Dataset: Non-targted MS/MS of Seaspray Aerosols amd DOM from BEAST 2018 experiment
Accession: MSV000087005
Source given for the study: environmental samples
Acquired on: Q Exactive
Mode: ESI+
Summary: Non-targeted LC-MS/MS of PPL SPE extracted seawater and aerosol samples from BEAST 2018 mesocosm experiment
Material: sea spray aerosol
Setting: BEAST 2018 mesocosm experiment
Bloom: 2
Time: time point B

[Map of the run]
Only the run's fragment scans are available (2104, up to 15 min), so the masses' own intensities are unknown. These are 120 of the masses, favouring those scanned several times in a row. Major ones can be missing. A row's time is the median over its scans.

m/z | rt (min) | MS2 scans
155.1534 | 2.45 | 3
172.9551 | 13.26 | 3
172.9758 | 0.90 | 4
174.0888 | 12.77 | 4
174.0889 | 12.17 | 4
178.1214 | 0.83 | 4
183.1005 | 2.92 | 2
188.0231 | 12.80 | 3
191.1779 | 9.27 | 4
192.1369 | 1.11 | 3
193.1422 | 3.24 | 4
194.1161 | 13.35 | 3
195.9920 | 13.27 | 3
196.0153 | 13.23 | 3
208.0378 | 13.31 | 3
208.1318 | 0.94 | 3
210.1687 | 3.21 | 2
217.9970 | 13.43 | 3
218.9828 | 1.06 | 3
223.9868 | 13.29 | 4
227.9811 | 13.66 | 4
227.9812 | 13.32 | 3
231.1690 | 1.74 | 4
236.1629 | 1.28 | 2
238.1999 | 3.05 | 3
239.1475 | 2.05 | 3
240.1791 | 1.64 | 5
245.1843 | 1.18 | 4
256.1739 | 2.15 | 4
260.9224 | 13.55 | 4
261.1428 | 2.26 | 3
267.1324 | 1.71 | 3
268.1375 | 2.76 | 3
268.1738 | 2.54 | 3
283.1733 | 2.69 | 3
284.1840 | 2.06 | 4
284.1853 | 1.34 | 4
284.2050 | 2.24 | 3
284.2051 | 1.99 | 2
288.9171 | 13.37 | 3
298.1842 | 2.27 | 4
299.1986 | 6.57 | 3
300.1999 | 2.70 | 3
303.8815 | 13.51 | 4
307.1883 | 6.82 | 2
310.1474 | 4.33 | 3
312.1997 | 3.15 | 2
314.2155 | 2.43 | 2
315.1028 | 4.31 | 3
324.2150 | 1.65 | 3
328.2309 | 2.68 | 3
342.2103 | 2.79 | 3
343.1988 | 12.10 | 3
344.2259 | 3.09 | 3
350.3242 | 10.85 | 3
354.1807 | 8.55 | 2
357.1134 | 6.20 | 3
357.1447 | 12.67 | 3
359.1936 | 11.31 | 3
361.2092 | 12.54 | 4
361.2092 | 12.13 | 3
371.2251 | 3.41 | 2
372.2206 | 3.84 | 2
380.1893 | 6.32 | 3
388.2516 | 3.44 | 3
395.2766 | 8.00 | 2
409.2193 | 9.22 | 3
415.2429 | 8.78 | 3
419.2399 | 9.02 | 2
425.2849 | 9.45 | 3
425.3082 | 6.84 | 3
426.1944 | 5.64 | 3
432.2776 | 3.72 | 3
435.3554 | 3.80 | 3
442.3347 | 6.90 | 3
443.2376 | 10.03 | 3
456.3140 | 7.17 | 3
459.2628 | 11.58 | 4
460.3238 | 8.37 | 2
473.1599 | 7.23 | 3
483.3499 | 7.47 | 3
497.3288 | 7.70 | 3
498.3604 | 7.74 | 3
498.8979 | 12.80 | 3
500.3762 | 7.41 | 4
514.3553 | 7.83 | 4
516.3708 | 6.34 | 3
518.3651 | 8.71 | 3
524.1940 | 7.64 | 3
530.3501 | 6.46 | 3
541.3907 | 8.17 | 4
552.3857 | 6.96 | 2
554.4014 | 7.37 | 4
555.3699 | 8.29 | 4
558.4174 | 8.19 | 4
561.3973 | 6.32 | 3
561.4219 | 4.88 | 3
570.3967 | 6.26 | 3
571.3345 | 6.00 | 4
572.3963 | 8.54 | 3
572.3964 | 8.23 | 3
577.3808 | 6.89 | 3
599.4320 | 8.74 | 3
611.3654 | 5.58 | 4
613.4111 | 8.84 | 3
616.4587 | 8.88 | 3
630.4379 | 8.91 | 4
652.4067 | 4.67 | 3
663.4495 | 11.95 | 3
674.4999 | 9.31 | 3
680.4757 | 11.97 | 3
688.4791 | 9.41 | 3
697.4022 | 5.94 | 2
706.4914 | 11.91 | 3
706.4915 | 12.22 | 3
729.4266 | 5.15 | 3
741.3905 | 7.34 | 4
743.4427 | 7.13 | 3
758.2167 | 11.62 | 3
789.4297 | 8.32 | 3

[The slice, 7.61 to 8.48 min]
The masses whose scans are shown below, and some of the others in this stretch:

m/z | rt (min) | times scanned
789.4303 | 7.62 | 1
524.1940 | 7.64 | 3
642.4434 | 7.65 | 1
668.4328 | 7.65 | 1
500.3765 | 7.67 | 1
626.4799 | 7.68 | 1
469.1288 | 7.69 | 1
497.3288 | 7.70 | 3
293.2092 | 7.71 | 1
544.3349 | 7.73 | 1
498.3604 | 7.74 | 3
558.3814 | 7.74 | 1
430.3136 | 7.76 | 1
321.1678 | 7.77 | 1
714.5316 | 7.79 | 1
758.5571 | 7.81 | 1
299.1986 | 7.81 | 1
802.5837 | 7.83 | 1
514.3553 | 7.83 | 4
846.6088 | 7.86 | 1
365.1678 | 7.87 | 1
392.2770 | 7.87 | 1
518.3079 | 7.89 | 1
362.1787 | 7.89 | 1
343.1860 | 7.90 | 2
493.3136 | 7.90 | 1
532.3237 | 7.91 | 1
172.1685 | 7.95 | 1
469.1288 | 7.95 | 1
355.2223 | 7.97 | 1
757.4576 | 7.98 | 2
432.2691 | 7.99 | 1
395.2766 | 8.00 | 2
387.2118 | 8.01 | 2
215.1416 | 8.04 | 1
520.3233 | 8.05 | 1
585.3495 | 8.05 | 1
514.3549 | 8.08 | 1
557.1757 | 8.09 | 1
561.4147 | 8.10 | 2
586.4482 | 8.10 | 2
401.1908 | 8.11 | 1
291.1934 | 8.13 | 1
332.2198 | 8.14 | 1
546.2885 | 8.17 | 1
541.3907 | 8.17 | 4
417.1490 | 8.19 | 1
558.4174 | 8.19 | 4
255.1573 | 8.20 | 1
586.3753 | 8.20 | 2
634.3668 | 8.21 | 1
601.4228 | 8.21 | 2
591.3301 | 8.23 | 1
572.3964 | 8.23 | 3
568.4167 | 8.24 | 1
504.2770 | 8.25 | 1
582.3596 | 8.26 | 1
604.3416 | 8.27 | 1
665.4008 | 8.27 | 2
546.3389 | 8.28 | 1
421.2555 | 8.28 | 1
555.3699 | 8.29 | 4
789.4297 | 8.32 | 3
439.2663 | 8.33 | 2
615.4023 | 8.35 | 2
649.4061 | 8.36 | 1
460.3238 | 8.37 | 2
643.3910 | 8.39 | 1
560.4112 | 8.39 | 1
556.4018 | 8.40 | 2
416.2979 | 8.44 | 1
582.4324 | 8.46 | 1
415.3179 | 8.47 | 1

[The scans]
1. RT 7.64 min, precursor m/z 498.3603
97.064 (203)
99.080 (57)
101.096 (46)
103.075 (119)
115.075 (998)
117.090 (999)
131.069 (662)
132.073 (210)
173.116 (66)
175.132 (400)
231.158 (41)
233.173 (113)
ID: C24H52NO9+; most likely C24H48O9 as [M+NH4]+. No structure assigned. (p = 0.75).
Annotated peaks: m/z 97.064 C6H9O+; m/z 99.080 C6H11O+; m/z 101.096 C6H13O+; m/z 103.075 C5H11O2+; m/z 115.075 C6H11O2+; m/z 117.090 C6H13O2+; m/z 131.069 C6H11O3+; m/z 173.116 C9H17O3+; m/z 175.132 C9H19O3+; m/z 231.158 C12H23O4+; m/z 233.173 C12H25O4+

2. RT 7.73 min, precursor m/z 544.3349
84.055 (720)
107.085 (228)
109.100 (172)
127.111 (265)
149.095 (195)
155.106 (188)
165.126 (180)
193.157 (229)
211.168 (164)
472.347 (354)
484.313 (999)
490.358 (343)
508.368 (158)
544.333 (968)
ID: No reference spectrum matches. No formula scored well. Losses from the precursor: C2H4O2 to 484.313. Fragments with one fitting formula: 165.126 C11H17O+, 155.106 C9H15O2+, 149.095 C10H13O+, 127.111 C8H15O+, 109.100 C8H13+, 107.085 C8H11+, 84.055 C3H6N3+.

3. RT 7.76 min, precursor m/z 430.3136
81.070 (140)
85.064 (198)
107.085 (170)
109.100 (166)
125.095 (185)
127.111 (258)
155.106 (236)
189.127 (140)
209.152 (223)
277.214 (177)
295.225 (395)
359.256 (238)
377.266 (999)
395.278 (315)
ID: C23H44NO6+; most likely C23H40O6 as [M+NH4]+. No structure assigned. (p = 0.88).
Annotated peaks: m/z 81.070 C6H9+; m/z 85.064 C5H9O+; m/z 107.085 C8H11+; m/z 109.100 C8H13+; m/z 125.095 C8H13O+; m/z 127.111 C8H15O+; m/z 155.106 C9H15O2+; m/z 189.127 C13H17O+; m/z 209.152 C13H21O2+; m/z 295.225 C18H31O3+; m/z 359.256 C23H35O3+; m/z 377.266 C23H37O4+ loss of 2 H2O + NH3

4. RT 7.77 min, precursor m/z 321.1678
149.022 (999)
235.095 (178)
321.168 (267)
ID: Tentative composition C18H25O5+. (p = 0.83).
Annotated peaks: m/z 149.022 C8H5O3+; m/z 235.095 C13H15O4+ loss of C5H10O; m/z 321.168 precursor
Ranked candidates: bis(3-hydroxy-2,2-dimethylpropyl) benzene-1,2-dicarboxylate, CC(C)(CO)COC(=O)c1ccccc1C(=O)OCC(C)(C)CO as [M+H-H2O]+ (0.06); O=C1OCCCCCOCCCCCOC(=O)c2ccccc21 as [M+H]+ (in silico) (0.04); not listed (0.90)

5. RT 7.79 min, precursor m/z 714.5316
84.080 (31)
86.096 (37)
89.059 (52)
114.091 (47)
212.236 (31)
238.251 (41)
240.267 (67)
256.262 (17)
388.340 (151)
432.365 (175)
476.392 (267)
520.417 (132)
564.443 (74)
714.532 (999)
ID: Tentative composition C36H76NO12+. (p = 0.61).
Annotated peaks: m/z 84.080 C5H10N+; m/z 86.096 C5H12N+; m/z 89.059 C4H9O2+; m/z 114.091 C6H12NO+; m/z 212.236 C14H30N+; m/z 238.251 C16H32N+; m/z 240.267 C16H34N+; m/z 256.262 C16H34NO+; m/z 388.340 C22H46NO4+; m/z 432.365 C24H50NO5+; m/z 476.392 C26H54NO6+; m/z 520.417 C28H58NO7+; m/z 564.443 C30H62NO8+; m/z 714.532 precursor
Ranked candidates for C36H75NO12 [M+H]+: CCCCCCCCCCCCN(CCOCCOCCOCCOCCOCCO)CCOCCOCCOCCOCCOCCO (in silico) (0.16); not listed (0.84)

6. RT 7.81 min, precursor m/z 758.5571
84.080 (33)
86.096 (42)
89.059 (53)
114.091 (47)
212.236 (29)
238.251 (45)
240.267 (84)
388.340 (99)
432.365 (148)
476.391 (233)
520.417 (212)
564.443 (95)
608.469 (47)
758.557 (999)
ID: Tentative composition C38H80NO13+. (p = 0.58).
Annotated peaks: m/z 84.080 C5H10N+; m/z 86.096 C5H12N+; m/z 89.059 C4H9O2+; m/z 114.091 C6H12NO+; m/z 212.236 C14H30N+; m/z 238.251 C16H32N+; m/z 240.267 C16H34N+; m/z 388.340 C22H46NO4+; m/z 432.365 C24H50NO5+; m/z 476.391 C26H54NO6+; m/z 520.417 C28H58NO7+; m/z 564.443 C30H62NO8+; m/z 608.469 C32H66NO9+; m/z 758.557 precursor
Ranked candidates for C38H79NO13 [M+H]+: CCCCCCCCCCCCN(CCOCCOCCOCCOCCO)CCOCCOCCOCCOCCOCCOCCOCCO (in silico) (0.09); CCCCCCCCCCCCN(CCOCCOCCOCCOCCOCCO)CCOCCOCCOCCOCCOCCOCCO (in silico) (0.05); not listed (0.86)

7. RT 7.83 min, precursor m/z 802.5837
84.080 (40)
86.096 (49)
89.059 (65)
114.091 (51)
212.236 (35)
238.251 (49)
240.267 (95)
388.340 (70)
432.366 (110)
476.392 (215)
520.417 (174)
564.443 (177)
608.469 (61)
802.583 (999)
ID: Tentative composition C40H84NO14+. (p = 0.58).
Annotated peaks: m/z 84.080 C5H10N+; m/z 86.096 C5H12N+; m/z 89.059 C4H9O2+; m/z 114.091 C6H12NO+; m/z 212.236 C14H30N+; m/z 238.251 C16H32N+; m/z 240.267 C16H34N+; m/z 388.340 C22H46NO4+; m/z 432.366 C24H50NO5+; m/z 476.392 C26H54NO6+; m/z 520.417 C28H58NO7+; m/z 564.443 C30H62NO8+; m/z 608.469 C32H66NO9+; m/z 802.583 precursor

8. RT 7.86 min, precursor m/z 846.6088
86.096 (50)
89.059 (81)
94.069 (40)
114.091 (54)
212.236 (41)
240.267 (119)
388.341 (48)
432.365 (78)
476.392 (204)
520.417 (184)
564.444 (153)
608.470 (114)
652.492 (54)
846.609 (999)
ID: Tentative composition C42H88NO15+. (p = 0.58).
Annotated peaks: m/z 86.096 C5H12N+; m/z 89.059 C4H9O2+; m/z 114.091 C6H12NO+; m/z 212.236 C14H30N+; m/z 240.267 C16H34N+; m/z 432.365 C24H50NO5+; m/z 476.392 C26H54NO6+; m/z 520.417 C28H58NO7+; m/z 564.444 C30H62NO8+; m/z 608.470 C32H66NO9+; m/z 846.609 precursor
Ranked candidates for C42H87NO15 [M+H]+: CCCCCCCCCCCCN(CCOCCOCCOCCOCCOCCOCCO)CCOCCOCCOCCOCCOCCOCCOCCO (0.41); not listed (0.59)

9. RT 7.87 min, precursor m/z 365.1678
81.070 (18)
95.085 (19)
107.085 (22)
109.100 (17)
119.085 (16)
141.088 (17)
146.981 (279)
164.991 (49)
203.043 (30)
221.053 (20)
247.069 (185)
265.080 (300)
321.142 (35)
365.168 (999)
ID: Likely bis(2-butoxyethyl) 2-hydroxyethyl phosphate, CCCCOCCOP(=O)(OCCO)OCCOCCCC (C14H31O7P, [M+Na]+). (p = 0.71). Likely class: Organic phosphoric acids and derivatives.
Annotated peaks: m/z 81.070 C6H9+; m/z 95.085 C7H11+; m/z 107.085 C8H11+; m/z 109.100 C8H13+; m/z 119.085 C9H11+; m/z 141.088 C6H14NaO2+; m/z 146.981 C2H5NaO4P+; m/z 164.991 C2H7NaO5P+; m/z 203.043 C6H13NaO4P+; m/z 221.053 C6H15NaO5P+; m/z 247.069 C8H17NaO5P+; m/z 265.080 C8H19NaO6P+; m/z 321.142 C12H27NaO6P+ loss of C2H4O; m/z 365.168 precursor
Ranked candidates for C14H31O7P [M+Na]+: bis(2-butoxyethyl) 2-hydroxyethyl phosphate, CCCCOCCOP(=O)(OCCO)OCCOCCCC (0.71); not listed (0.29)

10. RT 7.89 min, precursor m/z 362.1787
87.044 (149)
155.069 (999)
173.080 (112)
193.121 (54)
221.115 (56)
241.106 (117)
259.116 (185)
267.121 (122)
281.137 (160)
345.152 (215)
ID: [M+NH4]+ of C16H24O8; a weak lead is CC1CC(=O)OC(C)CC(=O)OC(C)CC(=O)OC(C)CC(=O)O1 or something close to it. (p = 0.50).
Annotated peaks: m/z 87.044 C4H7O2+; m/z 155.069 C8H11O3+; m/z 173.080 C8H13O4+; m/z 193.121 C12H17O2+; m/z 221.115 C13H17O3+; m/z 241.106 C12H17O5+; m/z 259.116 C12H19O6+; m/z 267.121 C14H19O5+; m/z 281.137 C15H21O5+; m/z 345.152 C16H25O8+ loss of NH3
Ranked candidates for C16H24O8 [M+NH4]+: CC1CC(=O)OC(C)CC(=O)OC(C)CC(=O)OC(C)CC(=O)O1 (0.28); not listed (0.72)

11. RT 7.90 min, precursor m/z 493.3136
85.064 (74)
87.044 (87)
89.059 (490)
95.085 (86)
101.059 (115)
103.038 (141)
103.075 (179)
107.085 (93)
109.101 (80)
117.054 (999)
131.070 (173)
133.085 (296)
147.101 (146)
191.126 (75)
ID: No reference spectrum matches. Ranked ion formulas (unconfirmed): C28H45O7+, score 0.43. Fragments with one fitting formula: 147.101 C7H15O3+, 133.085 C6H13O3+, 131.070 C6H11O3+, 117.054 C5H9O3+, 109.101 C8H13+, 107.085 C8H11+, 103.075 C5H11O2+, 103.038 C4H7O3+, 101.059 C5H9O2+, 95.085 C7H11+, 89.059 C4H9O2+, 87.044 C4H7O2+, 85.064 C5H9O+.

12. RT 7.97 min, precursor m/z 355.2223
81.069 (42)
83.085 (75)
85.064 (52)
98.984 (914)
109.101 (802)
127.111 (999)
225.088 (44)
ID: Tentative composition C16H36O6P+. This spectrum alone may not be enough to confirm it. (p = 0.71).
Annotated peaks: m/z 81.069 C6H9+; m/z 83.085 C6H11+; m/z 85.064 C5H9O+; m/z 98.984 H4O4P+; m/z 109.101 C8H13+; m/z 127.111 C8H15O+; m/z 225.088 C8H18O5P+
Ranked candidates for C16H35O6P [M+H]+: CCCCOCCOP(=O)(OCCCC)OCCOCCCC (in silico) (0.10); not listed (0.90)

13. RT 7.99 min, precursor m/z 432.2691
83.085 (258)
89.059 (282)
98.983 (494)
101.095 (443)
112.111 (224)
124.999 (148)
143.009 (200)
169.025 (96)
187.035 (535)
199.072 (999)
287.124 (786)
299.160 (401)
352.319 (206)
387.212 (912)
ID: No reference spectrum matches. No formula scored well. Losses from the precursor: C2H7N to 387.212. Fragments with one fitting formula: 112.111 C7H14N+, 101.095 C6H13O+, 89.059 C4H9O2+, 83.085 C6H11+.

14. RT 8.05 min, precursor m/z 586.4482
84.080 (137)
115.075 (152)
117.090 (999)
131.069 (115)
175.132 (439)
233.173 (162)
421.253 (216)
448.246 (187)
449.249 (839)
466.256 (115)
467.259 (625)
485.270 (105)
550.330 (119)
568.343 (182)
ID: Ion formula C29H64NO10+; adduct and structure open. This scan alone may not settle the call. Some main peaks are unassigned, so the spectrum may be mixed.

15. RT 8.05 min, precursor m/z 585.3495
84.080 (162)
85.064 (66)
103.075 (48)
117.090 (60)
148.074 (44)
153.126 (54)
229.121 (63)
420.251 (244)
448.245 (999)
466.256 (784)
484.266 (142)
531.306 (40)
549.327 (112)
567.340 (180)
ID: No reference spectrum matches. No formula scored well. Losses from the precursor: H2O to 567.340. Fragments with one fitting formula: 153.126 C10H17O+, 117.090 C6H13O2+, 85.064 C5H9O+, 84.080 C5H10N+.

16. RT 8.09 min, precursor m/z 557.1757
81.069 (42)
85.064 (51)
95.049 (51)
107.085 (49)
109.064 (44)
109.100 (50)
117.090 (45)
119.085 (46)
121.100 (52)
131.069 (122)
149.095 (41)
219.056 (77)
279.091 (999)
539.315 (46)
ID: Possibly a dimer of the ion at 279.091. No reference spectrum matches. No formula scored well. Fragments with one fitting formula: 131.069 C6H11O3+, 121.100 C9H13+, 109.100 C8H13+, 95.049 C6H7O+, 85.064 C5H9O+.

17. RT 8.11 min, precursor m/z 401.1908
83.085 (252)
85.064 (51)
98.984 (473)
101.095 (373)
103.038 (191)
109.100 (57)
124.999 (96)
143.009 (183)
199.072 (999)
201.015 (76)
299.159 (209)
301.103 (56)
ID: Tentative composition C16H34O9P+. (p = 0.68).
Annotated peaks: m/z 83.085 C6H11+; m/z 85.064 C5H9O+; m/z 98.984 H4O4P+; m/z 101.095 C6H13O+; m/z 103.038 C4H7O3+; m/z 109.100 C8H13+; m/z 124.999 C2H6O4P+; m/z 143.009 C2H8O5P+; m/z 199.072 C6H16O5P+; m/z 201.015 C4H10O7P+; m/z 299.159 C12H28O6P+; m/z 301.103 C10H22O8P+
Ranked candidates for C16H33O9P [M+H]+: CCCCOCCOP(=O)(OCCOCCCC)OCCOCC(=O)O (in silico) (0.12); not listed (0.88)

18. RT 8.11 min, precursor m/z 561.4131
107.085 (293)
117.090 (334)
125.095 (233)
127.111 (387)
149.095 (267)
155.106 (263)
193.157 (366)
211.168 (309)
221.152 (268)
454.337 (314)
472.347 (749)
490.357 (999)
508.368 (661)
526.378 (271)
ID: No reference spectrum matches. No formula scored well. Fragments with one fitting formula: 155.106 C9H15O2+, 149.095 C10H13O+, 127.111 C8H15O+, 125.095 C8H13O+, 117.090 C6H13O2+, 107.085 C8H11+.

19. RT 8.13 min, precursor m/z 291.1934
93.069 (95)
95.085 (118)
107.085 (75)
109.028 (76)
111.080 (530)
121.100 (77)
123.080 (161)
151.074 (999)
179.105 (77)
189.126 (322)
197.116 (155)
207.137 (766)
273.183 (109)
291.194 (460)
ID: Ion formula C18H27O3+; adduct and structure open. (p = 0.99).
Annotated peaks: m/z 93.069 C7H9+; m/z 95.085 C7H11+; m/z 107.085 C8H11+; m/z 109.028 C6H5O2+; m/z 111.080 C7H11O+; m/z 121.100 C9H13+; m/z 123.080 C8H11O+; m/z 151.074 C9H11O2+; m/z 179.105 C11H15O2+; m/z 189.126 C13H17O+; m/z 197.116 C11H17O3+ loss of C7H10; m/z 207.137 C13H19O2+ loss of C5H8O; m/z 273.183 C18H25O2+ loss of H2O; m/z 291.194 precursor

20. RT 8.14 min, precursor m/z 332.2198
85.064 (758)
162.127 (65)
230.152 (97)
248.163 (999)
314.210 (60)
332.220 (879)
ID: Ion formula C20H30NO3+; adduct and structure open. (p = 1.00).
Annotated peaks: m/z 85.064 C5H9O+; m/z 162.127 C11H16N+; m/z 230.152 C15H20NO+; m/z 248.163 C15H22NO2+ loss of C5H8O; m/z 314.210 C20H28NO2+ loss of H2O; m/z 332.220 precursor

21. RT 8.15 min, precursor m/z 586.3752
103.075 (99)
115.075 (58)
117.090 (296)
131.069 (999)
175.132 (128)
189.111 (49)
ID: C27H56NO12+; most likely C27H52O12 as [M+NH4]+. No structure assigned. (p = 0.96).
Annotated peaks: m/z 103.075 C5H11O2+; m/z 115.075 C6H11O2+; m/z 117.090 C6H13O2+; m/z 131.069 C6H11O3+; m/z 175.132 C9H19O3+; m/z 189.111 C9H17O4+

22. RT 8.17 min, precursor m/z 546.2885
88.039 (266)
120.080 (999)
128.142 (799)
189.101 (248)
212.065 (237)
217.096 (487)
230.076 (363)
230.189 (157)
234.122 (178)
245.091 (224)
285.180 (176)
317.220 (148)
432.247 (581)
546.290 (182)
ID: C27H40N5O7+; most likely C27H39N5O7 as [M+H]+. No structure assigned. (p = 0.96).
Annotated peaks: m/z 88.039 C3H6NO2+; m/z 120.080 C8H10N+; m/z 128.142 C8H18N+; m/z 189.101 C11H13N2O+; m/z 212.065 C8H10N3O4+; m/z 217.096 C12H13N2O2+; m/z 230.076 C8H12N3O5+; m/z 230.189 C16H24N+; m/z 234.122 C12H16N3O2+; m/z 245.091 C13H13N2O3+; m/z 285.180 C14H25N2O4+; m/z 317.220 C19H29N2O2+; m/z 432.247 C23H34N3O5+; m/z 546.290 precursor

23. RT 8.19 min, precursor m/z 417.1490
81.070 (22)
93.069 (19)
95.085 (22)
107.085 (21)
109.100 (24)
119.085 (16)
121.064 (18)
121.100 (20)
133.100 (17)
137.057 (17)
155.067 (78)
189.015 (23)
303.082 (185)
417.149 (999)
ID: C20H26NaO8+; most likely C20H26O8 as [M+Na]+. No structure assigned. (p = 0.96).
Annotated peaks: m/z 81.070 C6H9+; m/z 93.069 C7H9+; m/z 95.085 C7H11+; m/z 107.085 C8H11+; m/z 109.100 C8H13+; m/z 119.085 C9H11+; m/z 121.064 C8H9O+; m/z 121.100 C9H13+; m/z 133.100 C10H13+; m/z 137.057 C6H10NaO2+; m/z 155.067 C6H12NaO3+; m/z 189.015 C8H6NaO4+; m/z 303.082 C14H16NaO6+; m/z 417.149 precursor
Ranked candidates for C20H26O8 [M+Na]+: 6-[2-(5-carboxypentoxycarbonyl)benzoyl]oxyhexanoic acid, O=C(O)CCCCCOC(=O)c1ccccc1C(=O)OCCCCCC(=O)O (0.14); not listed (0.86)

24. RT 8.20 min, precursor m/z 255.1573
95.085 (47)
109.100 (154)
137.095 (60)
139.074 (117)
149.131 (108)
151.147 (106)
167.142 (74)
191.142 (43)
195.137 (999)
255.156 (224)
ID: Ion formula C14H23O4+; adduct and structure open. (p = 0.99).
Annotated peaks: m/z 95.085 C7H11+; m/z 109.100 C8H13+; m/z 137.095 C9H13O+; m/z 139.074 C8H11O2+; m/z 149.131 C11H17+; m/z 151.147 C11H19+; m/z 167.142 C11H19O+ loss of C3H4O3; m/z 191.142 C13H19O+ loss of CH2O2 + H2O; m/z 195.137 C12H19O2+ loss of C2H4O2; m/z 255.156 precursor

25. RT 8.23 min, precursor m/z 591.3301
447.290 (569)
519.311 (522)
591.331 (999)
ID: Appears at about the same time as scan 21, and the two masses fit one molecule, C27H52O12, as [M+NH4]+ there and [M+Na]+ here. The ion is then C27H52NaO12+.
Annotated peaks: m/z 447.290 C21H44NaO8+; m/z 519.311 C24H48NaO10+ loss of C3H4O2; m/z 591.331 precursor

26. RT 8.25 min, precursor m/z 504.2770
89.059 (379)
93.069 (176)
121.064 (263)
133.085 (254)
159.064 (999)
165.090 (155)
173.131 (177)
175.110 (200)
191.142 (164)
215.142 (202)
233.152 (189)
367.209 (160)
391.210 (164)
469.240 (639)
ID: C24H42NO10+; most likely C24H38O10 as [M+NH4]+. No structure assigned. (p = 0.98).
Annotated peaks: m/z 89.059 C4H9O2+; m/z 93.069 C7H9+; m/z 121.064 C8H9O+; m/z 133.085 C6H13O3+; m/z 159.064 C7H11O4+; m/z 165.090 C10H13O2+; m/z 173.131 C13H17+; m/z 175.110 C12H15O+; m/z 191.142 C13H19O+; m/z 215.142 C15H19O+; m/z 233.152 C15H21O2+; m/z 367.209 C20H31O6+; m/z 391.210 C22H31O6+; m/z 469.240 C24H37O9+ loss of H2O + NH3

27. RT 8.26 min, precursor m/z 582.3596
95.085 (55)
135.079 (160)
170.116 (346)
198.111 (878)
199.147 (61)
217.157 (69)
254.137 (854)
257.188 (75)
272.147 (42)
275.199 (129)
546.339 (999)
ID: Ion formula C31H52NO9+; adduct and structure open. (p = 0.93).
Annotated peaks: m/z 95.085 C7H11+; m/z 135.079 C9H11O+; m/z 170.116 C9H16NO2+; m/z 198.111 C10H16NO3+; m/z 199.147 C15H19+; m/z 217.157 C15H21O+; m/z 254.137 C13H20NO4+; m/z 257.188 C18H25O+; m/z 272.147 C13H22NO5+; m/z 275.199 C18H27O2+; m/z 546.339 C31H48NO7+ loss of 2 H2O

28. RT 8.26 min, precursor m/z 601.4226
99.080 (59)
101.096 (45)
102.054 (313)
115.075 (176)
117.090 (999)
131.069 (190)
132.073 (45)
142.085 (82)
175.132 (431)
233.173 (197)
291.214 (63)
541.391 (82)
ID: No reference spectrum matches. No formula scored well. Fragments with one fitting formula: 142.085 C7H12NO2+, 131.069 C6H11O3+, 117.090 C6H13O2+, 115.075 C6H11O2+, 102.054 C4H8NO2+, 99.080 C6H11O+.

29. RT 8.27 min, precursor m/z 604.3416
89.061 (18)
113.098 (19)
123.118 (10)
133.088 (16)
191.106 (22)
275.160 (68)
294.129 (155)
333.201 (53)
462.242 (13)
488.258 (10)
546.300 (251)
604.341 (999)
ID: Ion formula C31H51NNaO9+; adduct and structure open. Another ion of the same compound would help confirm this. (p = 0.91).
Annotated peaks: m/z 191.106 C12H15O2+; m/z 275.160 C15H24NaO3+; m/z 294.129 C13H21NNaO5+; m/z 333.201 C18H30NaO4+; m/z 462.242 C23H37NNaO7+; m/z 488.258 C25H39NNaO7+; m/z 546.300 C28H45NNaO8+ loss of C3H6O; m/z 604.341 precursor

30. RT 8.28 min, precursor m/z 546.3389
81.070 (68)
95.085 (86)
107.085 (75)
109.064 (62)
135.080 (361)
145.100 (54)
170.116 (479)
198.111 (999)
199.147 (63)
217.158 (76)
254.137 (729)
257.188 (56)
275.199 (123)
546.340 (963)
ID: Formula only (level 4): ion C31H48NO7+; adduct uncertain.
Annotated peaks: m/z 81.070 C6H9+; m/z 95.085 C7H11+; m/z 107.085 C8H11+; m/z 109.064 C7H9O+; m/z 135.080 C9H11O+; m/z 145.100 C11H13+; m/z 170.116 C9H16NO2+; m/z 198.111 C10H16NO3+; m/z 199.147 C15H19+; m/z 217.158 C15H21O+; m/z 254.137 C13H20NO4+; m/z 257.188 C18H25O+; m/z 275.199 C18H27O2+; m/z 546.340 precursor

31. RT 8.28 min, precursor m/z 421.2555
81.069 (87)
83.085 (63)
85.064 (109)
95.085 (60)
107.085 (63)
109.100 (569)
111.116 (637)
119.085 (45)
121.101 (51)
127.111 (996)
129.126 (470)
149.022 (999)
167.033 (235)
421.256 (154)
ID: Ion formula C24H37O6+; adduct and structure open. (p = 0.94).
Annotated peaks: m/z 81.069 C6H9+; m/z 83.085 C6H11+; m/z 85.064 C5H9O+; m/z 95.085 C7H11+; m/z 107.085 C8H11+; m/z 109.100 C8H13+; m/z 111.116 C8H15+; m/z 119.085 C9H11+; m/z 121.101 C9H13+; m/z 127.111 C8H15O+; m/z 129.126 C8H17O+; m/z 149.022 C8H5O3+; m/z 167.033 C8H7O4+; m/z 421.256 precursor

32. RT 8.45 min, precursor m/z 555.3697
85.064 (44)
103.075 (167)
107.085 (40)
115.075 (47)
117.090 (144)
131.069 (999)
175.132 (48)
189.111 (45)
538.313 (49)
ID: C27H55O11+; most likely C27H54O11 as [M+H]+. No structure assigned. (p = 0.81).
Annotated peaks: m/z 85.064 C5H9O+; m/z 103.075 C5H11O2+; m/z 107.085 C8H11+; m/z 115.075 C6H11O2+; m/z 117.090 C6H13O2+; m/z 131.069 C6H11O3+; m/z 175.132 C9H19O3+; m/z 189.111 C9H17O4+
Ranked candidates for C27H54O11 [M+H]+: CC(O)COC(C)COC(C)COC(C)COC(C)COC(C)COC(C)COC(C)COC(C)C(=O)O (in silico) (0.14); CC(O)COC(C)COC(C)COC(C)C(=O)OC(C)COC(C)COC(C)COC(C)COC(C)CO (0.08); CC(O)COC(C)COC(C)COC(C)COC(C)COC(C)COC(C)COC(C)COCCC(=O)O (0.07); not listed (0.71)

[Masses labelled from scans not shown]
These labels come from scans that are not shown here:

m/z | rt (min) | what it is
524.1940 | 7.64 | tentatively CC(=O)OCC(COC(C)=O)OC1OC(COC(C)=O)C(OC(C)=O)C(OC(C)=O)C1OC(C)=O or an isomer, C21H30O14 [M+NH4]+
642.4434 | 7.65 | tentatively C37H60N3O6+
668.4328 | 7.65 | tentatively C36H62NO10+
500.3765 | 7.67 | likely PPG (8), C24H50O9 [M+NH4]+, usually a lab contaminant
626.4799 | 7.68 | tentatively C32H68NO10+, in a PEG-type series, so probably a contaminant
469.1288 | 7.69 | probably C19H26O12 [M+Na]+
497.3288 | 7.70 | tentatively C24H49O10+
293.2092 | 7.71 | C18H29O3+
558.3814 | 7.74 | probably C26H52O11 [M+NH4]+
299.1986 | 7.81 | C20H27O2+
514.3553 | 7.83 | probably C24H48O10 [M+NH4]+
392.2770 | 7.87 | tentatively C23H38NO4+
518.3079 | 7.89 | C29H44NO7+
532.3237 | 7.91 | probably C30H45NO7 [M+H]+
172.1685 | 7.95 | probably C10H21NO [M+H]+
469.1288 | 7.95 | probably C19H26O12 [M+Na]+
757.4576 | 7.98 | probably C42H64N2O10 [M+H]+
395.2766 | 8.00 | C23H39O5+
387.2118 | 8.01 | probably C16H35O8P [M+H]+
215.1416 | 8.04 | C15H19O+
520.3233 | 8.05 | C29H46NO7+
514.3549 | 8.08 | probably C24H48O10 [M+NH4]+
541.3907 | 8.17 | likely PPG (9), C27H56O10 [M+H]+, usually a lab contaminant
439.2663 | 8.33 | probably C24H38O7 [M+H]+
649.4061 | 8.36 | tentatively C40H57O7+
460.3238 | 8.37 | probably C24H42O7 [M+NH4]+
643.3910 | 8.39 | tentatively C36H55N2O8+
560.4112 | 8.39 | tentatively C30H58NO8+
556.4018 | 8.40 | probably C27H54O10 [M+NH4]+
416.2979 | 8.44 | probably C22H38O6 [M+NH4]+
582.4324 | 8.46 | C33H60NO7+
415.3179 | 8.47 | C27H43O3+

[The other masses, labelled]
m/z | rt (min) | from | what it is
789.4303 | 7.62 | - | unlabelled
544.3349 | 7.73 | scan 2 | unlabelled
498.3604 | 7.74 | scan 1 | probably C24H48O9 [M+NH4]+
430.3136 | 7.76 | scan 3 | probably C23H40O6 [M+NH4]+
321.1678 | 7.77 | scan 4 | tentatively C18H25O5+
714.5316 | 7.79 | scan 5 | tentatively C36H76NO12+, in a PEG-type series, so probably a contaminant
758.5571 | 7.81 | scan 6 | tentatively C38H80NO13+, in a PEG-type series, so probably a contaminant
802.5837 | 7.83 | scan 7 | tentatively C40H84NO14+, in a PEG-type series, so probably a contaminant
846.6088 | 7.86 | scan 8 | tentatively C42H88NO15+, in a PEG-type series, so probably a contaminant
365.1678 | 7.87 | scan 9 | likely bis(2-butoxyethyl) 2-hydroxyethyl phosphate, C14H31O7P [M+Na]+, usually a lab contaminant
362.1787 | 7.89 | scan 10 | tentatively CC1CC(=O)OC(C)CC(=O)OC(C)CC(=O)OC(C)CC(=O)O1 or an isomer, C16H24O8 [M+NH4]+
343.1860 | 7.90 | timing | probably [M+H]+ of the molecule that gives 365.1678 (likely bis(2-butoxyethyl) 2-hydroxyethyl phosphate), usually a lab contaminant
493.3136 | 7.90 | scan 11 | unlabelled
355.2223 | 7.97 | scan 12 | tentatively C16H36O6P+
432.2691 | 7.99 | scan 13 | unlabelled
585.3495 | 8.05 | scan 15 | unlabelled
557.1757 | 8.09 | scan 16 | unlabelled
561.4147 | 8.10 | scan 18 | unlabelled
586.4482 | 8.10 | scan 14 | probably C29H64NO10+ (the spectrum may be mixed)
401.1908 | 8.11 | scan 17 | tentatively C16H34O9P+
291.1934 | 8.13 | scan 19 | C18H27O3+
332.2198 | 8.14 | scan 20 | C20H30NO3+
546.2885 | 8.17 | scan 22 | probably C27H39N5O7 [M+H]+
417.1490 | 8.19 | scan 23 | probably C20H26O8 [M+Na]+
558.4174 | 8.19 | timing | probably [M+NH4]+ of the molecule that gives 541.3907 (likely PPG (9)), usually a lab contaminant
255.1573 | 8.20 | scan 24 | C14H23O4+
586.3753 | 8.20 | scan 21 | probably C27H52O12 [M+NH4]+
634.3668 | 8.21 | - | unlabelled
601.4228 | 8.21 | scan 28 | unlabelled
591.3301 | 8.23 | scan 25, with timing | probably [M+Na]+ of the molecule that gives 586.3753 (C27H52O12)
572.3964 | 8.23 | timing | probably [M+NH4]+ of the molecule that gives 555.3699 (C27H54O11)
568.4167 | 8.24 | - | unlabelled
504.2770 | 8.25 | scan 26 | probably C24H38O10 [M+NH4]+
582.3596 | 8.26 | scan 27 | C31H52NO9+
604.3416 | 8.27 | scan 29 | probably C31H51NNaO9+
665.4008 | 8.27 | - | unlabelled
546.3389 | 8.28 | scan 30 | C31H48NO7+
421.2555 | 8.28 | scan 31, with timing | probably [M+H-H2O]+ of the molecule that gives 439.2663 (C24H38O7)
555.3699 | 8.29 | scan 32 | probably C27H54O11 [M+H]+
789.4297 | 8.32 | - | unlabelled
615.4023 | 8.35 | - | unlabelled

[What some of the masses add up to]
- At 7.87 min, 2 masses probably come from one molecule, likely bis(2-butoxyethyl) 2-hydroxyethyl phosphate (C14H31O7P), usually a lab contaminant: 365.1678 [M+Na]+ and 343.1860 [M+H]+.
- At 8.17 min, 2 masses probably come from one molecule, likely PPG (9) (C27H56O10), usually a lab contaminant: 541.3907 [M+H]+ and 558.4174 [M+NH4]+.
- At 8.20 min, 2 masses probably come from one molecule, C27H52O12: 586.3753 [M+NH4]+ and 591.3301 [M+Na]+.
- At 8.29 min, 2 masses probably come from one molecule, C27H54O11: 555.3699 [M+H]+ and 572.3964 [M+NH4]+.
- At 8.33 min, 2 masses probably come from one molecule, C24H38O7: 439.2663 [M+H]+ and 421.2555 [M+H-H2O]+.